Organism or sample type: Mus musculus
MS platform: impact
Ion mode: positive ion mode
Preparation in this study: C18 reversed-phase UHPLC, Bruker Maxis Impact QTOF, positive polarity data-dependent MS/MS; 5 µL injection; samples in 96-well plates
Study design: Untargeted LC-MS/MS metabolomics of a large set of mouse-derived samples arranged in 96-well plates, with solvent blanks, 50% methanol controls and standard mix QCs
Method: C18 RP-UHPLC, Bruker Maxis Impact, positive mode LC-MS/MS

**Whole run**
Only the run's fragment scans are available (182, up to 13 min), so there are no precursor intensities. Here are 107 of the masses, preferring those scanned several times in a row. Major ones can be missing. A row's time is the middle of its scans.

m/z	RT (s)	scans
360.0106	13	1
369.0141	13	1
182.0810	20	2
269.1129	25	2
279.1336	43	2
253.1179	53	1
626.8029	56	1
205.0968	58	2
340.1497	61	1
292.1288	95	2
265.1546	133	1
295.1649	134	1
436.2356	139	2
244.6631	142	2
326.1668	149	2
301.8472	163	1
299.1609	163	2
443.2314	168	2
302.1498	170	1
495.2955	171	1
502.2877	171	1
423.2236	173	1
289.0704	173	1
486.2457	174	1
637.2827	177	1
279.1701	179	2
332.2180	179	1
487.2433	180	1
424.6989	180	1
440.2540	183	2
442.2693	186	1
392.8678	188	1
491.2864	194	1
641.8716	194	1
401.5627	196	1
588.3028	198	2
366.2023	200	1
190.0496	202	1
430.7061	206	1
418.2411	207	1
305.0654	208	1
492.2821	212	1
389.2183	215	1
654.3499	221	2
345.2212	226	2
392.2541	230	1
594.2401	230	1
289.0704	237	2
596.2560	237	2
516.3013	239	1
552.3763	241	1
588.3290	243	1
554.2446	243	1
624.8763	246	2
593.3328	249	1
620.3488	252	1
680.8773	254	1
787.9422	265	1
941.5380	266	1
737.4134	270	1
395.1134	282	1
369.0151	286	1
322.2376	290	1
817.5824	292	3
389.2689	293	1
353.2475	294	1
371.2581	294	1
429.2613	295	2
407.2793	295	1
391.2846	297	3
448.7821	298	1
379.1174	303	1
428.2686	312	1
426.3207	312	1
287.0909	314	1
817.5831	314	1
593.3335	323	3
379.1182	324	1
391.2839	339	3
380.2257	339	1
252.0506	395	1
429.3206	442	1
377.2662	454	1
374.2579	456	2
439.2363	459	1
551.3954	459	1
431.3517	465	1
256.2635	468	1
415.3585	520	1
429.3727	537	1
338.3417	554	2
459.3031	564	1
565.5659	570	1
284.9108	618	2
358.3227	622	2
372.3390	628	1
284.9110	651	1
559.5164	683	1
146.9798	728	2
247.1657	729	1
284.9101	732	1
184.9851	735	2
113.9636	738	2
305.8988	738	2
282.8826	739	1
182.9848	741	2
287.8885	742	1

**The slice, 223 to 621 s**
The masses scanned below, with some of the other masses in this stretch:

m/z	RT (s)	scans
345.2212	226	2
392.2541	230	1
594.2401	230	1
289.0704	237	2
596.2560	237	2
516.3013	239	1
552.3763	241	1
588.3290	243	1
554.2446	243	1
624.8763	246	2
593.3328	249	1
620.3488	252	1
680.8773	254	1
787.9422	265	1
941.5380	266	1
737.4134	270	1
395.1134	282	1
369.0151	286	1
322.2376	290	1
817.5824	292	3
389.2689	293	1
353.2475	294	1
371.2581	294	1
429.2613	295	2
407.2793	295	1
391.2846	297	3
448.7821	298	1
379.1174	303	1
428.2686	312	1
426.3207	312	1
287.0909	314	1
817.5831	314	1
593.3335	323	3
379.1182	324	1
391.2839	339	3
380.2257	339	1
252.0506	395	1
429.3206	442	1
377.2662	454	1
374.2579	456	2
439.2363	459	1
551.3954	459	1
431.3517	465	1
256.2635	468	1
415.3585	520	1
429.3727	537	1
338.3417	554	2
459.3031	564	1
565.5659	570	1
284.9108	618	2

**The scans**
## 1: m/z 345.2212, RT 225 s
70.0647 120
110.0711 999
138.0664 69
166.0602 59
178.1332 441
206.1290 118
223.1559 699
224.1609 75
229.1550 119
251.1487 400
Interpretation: Reads as magnesium adduct ion (MgC13H34N2O5Na+).

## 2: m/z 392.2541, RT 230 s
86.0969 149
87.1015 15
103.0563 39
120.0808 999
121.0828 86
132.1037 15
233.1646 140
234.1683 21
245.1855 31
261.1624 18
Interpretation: Tentatively Phe-Leu-Ile, CCC(C)C(NC(=O)C(CC(C)C)NC(=O)C(N)Cc1ccccc1)C(=O)O or a related isomer (C21H33N3O4, [M+H]+).
Annotated peaks:
86.0969 C5H12N+
120.0808 C8H10N+
233.1646 C14H21N2O+

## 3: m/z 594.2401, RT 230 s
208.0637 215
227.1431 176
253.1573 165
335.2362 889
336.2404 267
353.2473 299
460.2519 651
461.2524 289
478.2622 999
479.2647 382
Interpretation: Likely formula C26H43NO10S2 ([M+H]+, ion C26H44NO10S2+).
Annotated peaks:
208.0637 C7H14NO4S+
227.1431 C16H19O+
253.1573 C18H21O+
335.2362 C24H31O+
353.2473 C24H33O2+
460.2519 C22H38NO9+
478.2622 C22H40NO10+
Candidates for C26H43NO10S2 [M+H]+, with the chance of each:
CC(CCC(=O)NCCS(=O)(=O)O)C1CCC2C3C(=O)CC4CC(OS(=O)(=O)O)CCC4(C)C3CC(O)C12C (in silico) (4%)
CC(CCC(=O)NCCS(=O)(=O)O)C1CCC2C3C(OS(=O)(=O)O)CC4CC(=O)CCC4(C)C3CC(O)C12C (in silico) (3%)
CC(CCC(=O)NCCS(=O)(=O)O)C1CCC2C3C(O)CC4CC(=O)CCC4(C)C3CC(OS(=O)(=O)O)C12C (in silico) (3%)
something else (90%)

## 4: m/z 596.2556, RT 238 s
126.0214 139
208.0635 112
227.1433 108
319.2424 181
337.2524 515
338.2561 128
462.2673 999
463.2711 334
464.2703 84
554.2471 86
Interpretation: Tentatively 3-Sulfocholyltaurine, CC(CCC(=O)NCCS(=O)(=O)O)C1CCC2C3C(O)CC4CC(OS(=O)(=O)O)CCC4(C)C3CC(O)C12C or a related isomer (C26H45NO10S2, [M+H]+). Likely class: Steroids and steroid derivatives.
Annotated peaks:
126.0214 C2H8NO3S+
208.0635 C7H14NO4S+
227.1433 C16H19O+
319.2424 C24H31+
337.2524 C24H33O+
462.2673 C22H40NO9+
Candidates for C26H45NO10S2 [M+H]+, with the chance of each:
3-Sulfocholyltaurine, CC(CCC(=O)NCCS(=O)(=O)O)C1CCC2C3C(O)CC4CC(OS(=O)(=O)O)CCC4(C)C3CC(O)C12C (40%)
CC(CCC(=O)NCCS(=O)(=O)O)C1CCC2C3C(OS(=O)(=O)O)CC4CC(O)CCC4(C)C3CC(O)C12C (13%)
CC(CCC(=O)NCCS(=O)(=O)O)C1CCC2C3C(OS(=O)(=O)O)C(O)C4CC(O)CCC4(C)C3CCC12C (6%)
something else (41%)

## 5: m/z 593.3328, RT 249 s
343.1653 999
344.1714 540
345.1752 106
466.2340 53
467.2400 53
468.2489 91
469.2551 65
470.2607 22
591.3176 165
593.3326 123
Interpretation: Likely formula C33H44N4O6 ([M+H]+, ion C33H45N4O6+). Likely class: Tetrapyrroles and derivatives.
Annotated peaks:
343.1653 C19H23N2O4+
344.1714 C19H24N2O4+•
466.2340 C26H32N3O5+
468.2489 C26H34N3O5+
593.3326 C33H45N4O6+ precursor
Candidates for C33H44N4O6 [M+H]+, with the chance of each:
CCC1=C(C)C(=O)NC1CC1=NC(=Cc2[nH]c(CC3NC(=O)C(CC)C3C)c(C)c2CCC(=O)O)C(CCC(=O)O)=C1C (in silico) (12%)
CCC=C(C)C(Cc1[nH]c(C=C2N=C(CC3NC(=O)C(C)=C3CC)C(C)=C2CCC(=O)O)c(CCC(=O)O)c1C)NC=O (4%)
something else (84%)

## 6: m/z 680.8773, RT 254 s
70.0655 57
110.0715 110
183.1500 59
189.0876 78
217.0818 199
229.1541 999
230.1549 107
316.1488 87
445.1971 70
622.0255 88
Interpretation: Small ions: 110.0715 C5H8N3+, 70.0655 C4H8N+. No confident formula. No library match.

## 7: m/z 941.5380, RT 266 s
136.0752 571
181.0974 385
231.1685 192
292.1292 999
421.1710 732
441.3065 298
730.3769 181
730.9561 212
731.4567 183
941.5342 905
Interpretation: Small ions: 136.0752 C8H10NO+. Often a marker: 136.0752 (tyrosine immonium); isomers are possible. No confident formula. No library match.

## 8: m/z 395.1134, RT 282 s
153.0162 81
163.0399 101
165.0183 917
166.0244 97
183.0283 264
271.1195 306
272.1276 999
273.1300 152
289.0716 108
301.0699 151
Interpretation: Ion formula probably C22H19O7+. This scan alone may not settle the call.

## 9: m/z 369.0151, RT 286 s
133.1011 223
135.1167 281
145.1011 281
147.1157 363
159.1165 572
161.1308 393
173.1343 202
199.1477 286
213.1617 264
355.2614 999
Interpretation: Small ions: 159.1165 C12H15+, 145.1011 C11H13+, 135.1167 C10H15+, 133.1011 C10H13+. No confident formula. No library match.

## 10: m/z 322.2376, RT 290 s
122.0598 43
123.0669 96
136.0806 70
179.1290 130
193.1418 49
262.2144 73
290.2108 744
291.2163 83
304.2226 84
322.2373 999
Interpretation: Likely formula C19H31NO3 ([M+H]+, ion C19H32NO3+). This scan alone may not settle the call.
Annotated peaks:
122.0598 C7H8NO+
123.0669 C7H9NO+•
290.2108 C18H28NO2+ (CH4O lost)
322.2373 C19H32NO3+ precursor
Candidates for C19H31NO3 [M+H]+, with the chance of each:
Penicolinate D, COC(=O)c1ccc(CCCCCCCCCCC(C)O)cn1 (9%)
CCCCCCCCC1CCC(O)c2[nH]c(C)c(OC)c(=O)c21 (3%)
something else (88%)

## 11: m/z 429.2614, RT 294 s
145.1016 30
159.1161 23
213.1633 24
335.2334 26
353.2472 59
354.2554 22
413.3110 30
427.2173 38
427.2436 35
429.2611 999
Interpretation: Tentatively 7-Ketodeoxycholic acid, CC(CCC(=O)O)C1CCC2C3C(=O)CC4CC(O)CCC4(C)C3CC(O)C12C (C24H38O5, [M+Na]+).
Annotated peaks:
145.1016 C11H13+
159.1161 C12H15+
213.1633 C16H21+
335.2334 C22H32NaO+ (C2H6O4 lost)
353.2472 C24H33O2+
354.2554 C24H34O2+•
429.2611 C24H38NaO5+ precursor
Candidates for C24H38O5 [M+Na]+, with the chance of each:
7-Ketodeoxycholic acid, CC(CCC(=O)O)C1CCC2C3C(=O)CC4CC(O)CCC4(C)C3CC(O)C12C (58%)
CC(CCC(=O)O)C1CC(=O)C2C3CCC4CC(O)CCC4(C)C3CC(O)C12C (5%)
something else (37%)

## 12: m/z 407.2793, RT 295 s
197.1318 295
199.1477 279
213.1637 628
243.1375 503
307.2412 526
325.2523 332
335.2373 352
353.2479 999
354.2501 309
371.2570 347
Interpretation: Elutes with scan 11, and the two masses fit one molecule, C24H38O5, as [M+Na]+ there and [M+H]+ here. Going by this scan only: Neutral formula C24H38O5 ([M+H]+); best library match 3-alpha-7-beta-12-keto, SMILES CC(CCC(=O)O)C1CCC2C3C(O)CC4CC(O)CCC4(C)C3CC(=O)C12C.
Annotated peaks:
197.1318 C15H17+
199.1477 C15H19+
213.1637 C16H21+
307.2412 C23H31+
325.2523 C23H33O+
335.2373 C24H31O+
353.2479 C24H33O2+ (3 H2O lost)
371.2570 C24H35O3+ (2 H2O lost)

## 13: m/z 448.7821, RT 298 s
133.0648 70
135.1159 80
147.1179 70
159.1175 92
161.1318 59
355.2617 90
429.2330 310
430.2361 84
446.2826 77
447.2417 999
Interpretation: Small ions: 161.1318 C12H17+. No confident formula. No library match.

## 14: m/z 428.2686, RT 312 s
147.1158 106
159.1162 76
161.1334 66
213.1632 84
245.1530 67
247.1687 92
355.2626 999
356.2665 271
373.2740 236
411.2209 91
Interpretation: Small ions: 159.1162 C12H15+. No confident formula. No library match.

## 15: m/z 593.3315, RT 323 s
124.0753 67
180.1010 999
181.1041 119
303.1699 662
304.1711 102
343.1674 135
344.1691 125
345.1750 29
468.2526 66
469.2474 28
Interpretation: Tentatively Urobilinogen, CCC1=C(C)C(Cc2[nH]c(Cc3[nH]c(CC4NC(=O)C(C)=C4CC)c(C)c3CCC(=O)O)c(CCC(=O)O)c2C)NC1=O (C33H44N4O6, [M+H]+).
Annotated peaks:
124.0753 C7H10NO+
180.1010 C10H14NO2+
303.1699 C17H23N2O3+
344.1691 C14H24N4O6+•
468.2526 C31H34NO3+
Candidates for C33H44N4O6 [M+H]+, with the chance of each:
Urobilinogen, CCC1=C(C)C(Cc2[nH]c(Cc3[nH]c(CC4NC(=O)C(C)=C4CC)c(C)c3CCC(=O)O)c(CCC(=O)O)c2C)NC1=O (65%)
CCC1=C(C)C(Cc2[nH]c(Cc3[nH]c(CC4NC(=O)C(CC)=C4C)c(C)c3CCC(=O)O)c(CCC(=O)O)c2C)NC1=O (6%)
something else (29%)

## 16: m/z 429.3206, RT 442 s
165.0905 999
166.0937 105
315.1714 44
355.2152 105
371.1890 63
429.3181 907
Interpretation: Candidate ion formulas, none certain: C24H45O6+, score 0.35. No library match.

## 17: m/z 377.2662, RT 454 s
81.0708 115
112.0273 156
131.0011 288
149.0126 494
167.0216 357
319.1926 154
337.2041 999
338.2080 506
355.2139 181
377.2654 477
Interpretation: The ion is C21H38NaO4+. Another ion of the same compound would help confirm this. Some main peaks are unassigned, so the spectrum may be mixed.

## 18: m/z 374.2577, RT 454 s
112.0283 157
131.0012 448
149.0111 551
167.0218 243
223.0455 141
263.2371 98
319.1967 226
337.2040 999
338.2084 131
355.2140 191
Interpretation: No confident formula. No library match.

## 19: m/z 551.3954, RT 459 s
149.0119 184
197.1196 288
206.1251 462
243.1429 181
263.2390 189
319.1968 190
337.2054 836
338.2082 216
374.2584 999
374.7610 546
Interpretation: No confident formula. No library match.

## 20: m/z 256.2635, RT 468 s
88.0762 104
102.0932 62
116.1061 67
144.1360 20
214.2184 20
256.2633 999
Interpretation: Tentatively Palmitamide, CCCCCCCCCCCCCCCC(N)=O or a related isomer (C16H33NO, [M+H]+). Likely class: Fatty Acyls.
Annotated peaks:
88.0762 C4H10NO+
116.1061 C6H14NO+
256.2633 C16H34NO+ precursor
Candidates for C16H33NO [M+H]+, with the chance of each:
Palmitamide, CCCCCCCCCCCCCCCC(N)=O (26%)
N-ethyltetradecanamide, CCCCCCCCCCCCCC(=O)NCC (4%)
something else (70%)

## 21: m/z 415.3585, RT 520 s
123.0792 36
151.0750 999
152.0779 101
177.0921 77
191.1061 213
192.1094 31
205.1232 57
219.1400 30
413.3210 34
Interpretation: Candidate ion formulas, none certain: C28H47O2+, score 0.31. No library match.

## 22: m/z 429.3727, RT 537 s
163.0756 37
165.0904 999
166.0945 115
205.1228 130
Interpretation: Likely formula C29H48O2 ([M+H]+, ion C29H49O2+). Likely class: Prenol lipids.
Annotated peaks:
165.0904 C10H13O2+
205.1228 C13H17O2+
Candidates for C29H48O2 [M+H]+, with the chance of each:
Cc1c(C)c2c(c(C)c1O)CCC(C)(C=CCC(C)CCCC(C)CCCC(C)C)O2 (19%)
Cc1c(C)c2c(c(C)c1O)CCC(C)(CCCC(C)CCCC(C)CCC1CC1C)O2 (5%)
C=C(C)C(CCC(C)CCCC(C)C)CCC1(C)CCc2c(C)c(O)c(C)c(C)c2O1 (4%)
CCCCCCCCCCCCCC=CCC1(C)CCc2c(C)c(O)c(C)c(C)c2O1 (3%)
something else (69%)

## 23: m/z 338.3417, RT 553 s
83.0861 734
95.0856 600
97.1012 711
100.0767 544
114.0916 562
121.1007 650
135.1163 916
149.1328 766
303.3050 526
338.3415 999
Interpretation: Likely formula C22H43NO ([M+H]+, ion C22H44NO+).
Annotated peaks:
83.0861 C6H11+
95.0856 C7H11+
97.1012 C7H13+
114.0916 C6H12NO+
121.1007 C9H13+
135.1163 C10H15+
149.1328 C11H17+
303.3050 C22H39+ (H2O + NH3 lost)
338.3415 C22H44NO+ precursor

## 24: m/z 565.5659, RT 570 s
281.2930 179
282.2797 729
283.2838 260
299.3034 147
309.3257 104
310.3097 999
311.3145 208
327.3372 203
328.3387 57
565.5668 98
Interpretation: [M+H]+ of C36H72N2O2; probably N-[2-(hexadecanoylamino)ethyl]octadecanamide, CCCCCCCCCCCCCCCCCC(=O)NCCNC(=O)CCCCCCCCCCCCCCC or a near isomer.
Annotated peaks:
282.2797 C18H36NO+
309.3257 C20H41N2+
310.3097 C20H40NO+
327.3372 C20H43N2O+
565.5668 C36H73N2O2+ precursor

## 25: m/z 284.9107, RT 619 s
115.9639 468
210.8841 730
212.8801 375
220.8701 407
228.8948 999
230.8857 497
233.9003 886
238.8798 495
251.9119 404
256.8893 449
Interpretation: Reads as inorganic or metal-containing ion.

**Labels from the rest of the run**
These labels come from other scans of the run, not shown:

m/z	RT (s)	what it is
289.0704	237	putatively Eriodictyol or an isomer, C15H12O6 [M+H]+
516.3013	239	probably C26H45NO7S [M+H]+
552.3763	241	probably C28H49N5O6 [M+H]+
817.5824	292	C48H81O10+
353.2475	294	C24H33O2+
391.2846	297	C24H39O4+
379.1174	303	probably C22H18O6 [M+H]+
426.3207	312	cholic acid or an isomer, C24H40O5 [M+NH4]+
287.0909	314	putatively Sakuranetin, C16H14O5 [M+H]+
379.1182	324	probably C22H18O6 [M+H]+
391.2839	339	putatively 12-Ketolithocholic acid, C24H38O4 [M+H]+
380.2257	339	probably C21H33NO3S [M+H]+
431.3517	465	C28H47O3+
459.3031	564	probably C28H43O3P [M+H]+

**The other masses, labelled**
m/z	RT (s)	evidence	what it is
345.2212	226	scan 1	probably a magnesium adduct ion
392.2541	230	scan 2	tentatively Phe-Leu-Ile or an isomer, C21H33N3O4 [M+H]+
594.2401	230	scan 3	probably C26H43NO10S2 [M+H]+
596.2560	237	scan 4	tentatively 3-Sulfocholyltaurine or an isomer, C26H45NO10S2 [M+H]+
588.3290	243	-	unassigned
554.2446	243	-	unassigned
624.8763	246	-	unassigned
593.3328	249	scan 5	probably C33H44N4O6 [M+H]+
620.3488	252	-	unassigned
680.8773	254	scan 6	unassigned
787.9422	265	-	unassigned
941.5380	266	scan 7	unassigned
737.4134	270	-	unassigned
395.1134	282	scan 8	tentatively C22H19O7+
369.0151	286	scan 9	unassigned
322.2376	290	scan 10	probably C19H31NO3 [M+H]+
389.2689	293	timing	probably [M+H-H2O]+ of the molecule that gives 407.2793 (putatively 3-alpha-7-beta-12-keto)
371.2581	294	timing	probably [M+H-2H2O]+ of the molecule that gives 407.2793 (putatively 3-alpha-7-beta-12-keto)
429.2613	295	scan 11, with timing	tentatively 7-Ketodeoxycholic acid, C24H38O5 [M+Na]+, though it may just be [M+Na]+ of the molecule that gives 407.2793 (putatively 3-alpha-7-beta-12-keto)
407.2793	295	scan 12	putatively 3-alpha-7-beta-12-keto, C24H38O5 [M+H]+
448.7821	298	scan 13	unassigned
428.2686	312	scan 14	unassigned
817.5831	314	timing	probably [2M+H]+ of the molecule that gives 426.3207 (cholic acid or an isomer)
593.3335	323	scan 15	tentatively Urobilinogen, C33H44N4O6 [M+H]+
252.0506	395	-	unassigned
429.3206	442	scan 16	unassigned
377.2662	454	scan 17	probably C21H38NaO4+ (the spectrum may be mixed)
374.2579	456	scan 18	unassigned
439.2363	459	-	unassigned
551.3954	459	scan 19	unassigned
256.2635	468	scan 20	tentatively Palmitamide or an isomer, C16H33NO [M+H]+, usually a lab contaminant
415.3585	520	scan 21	unassigned
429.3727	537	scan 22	probably C29H48O2 [M+H]+
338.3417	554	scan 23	probably C22H43NO [M+H]+
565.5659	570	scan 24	likely N-[2-(hexadecanoylamino)ethyl]octadecanamide or an isomer, C36H72N2O2 [M+H]+, usually a lab contaminant
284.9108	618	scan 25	probably an inorganic or metal-containing ion

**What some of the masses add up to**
- At 295 s, 3 masses probably come from one molecule, putatively 3-alpha-7-beta-12-keto (C24H38O5): 407.2793 [M+H]+, 389.2689 [M+H-H2O]+ and 371.2581 [M+H-2H2O]+.
- At 312 s, 2 masses probably come from one molecule, cholic acid or an isomer (C24H40O5): 426.3207 [M+NH4]+ and 817.5831 [2M+H]+.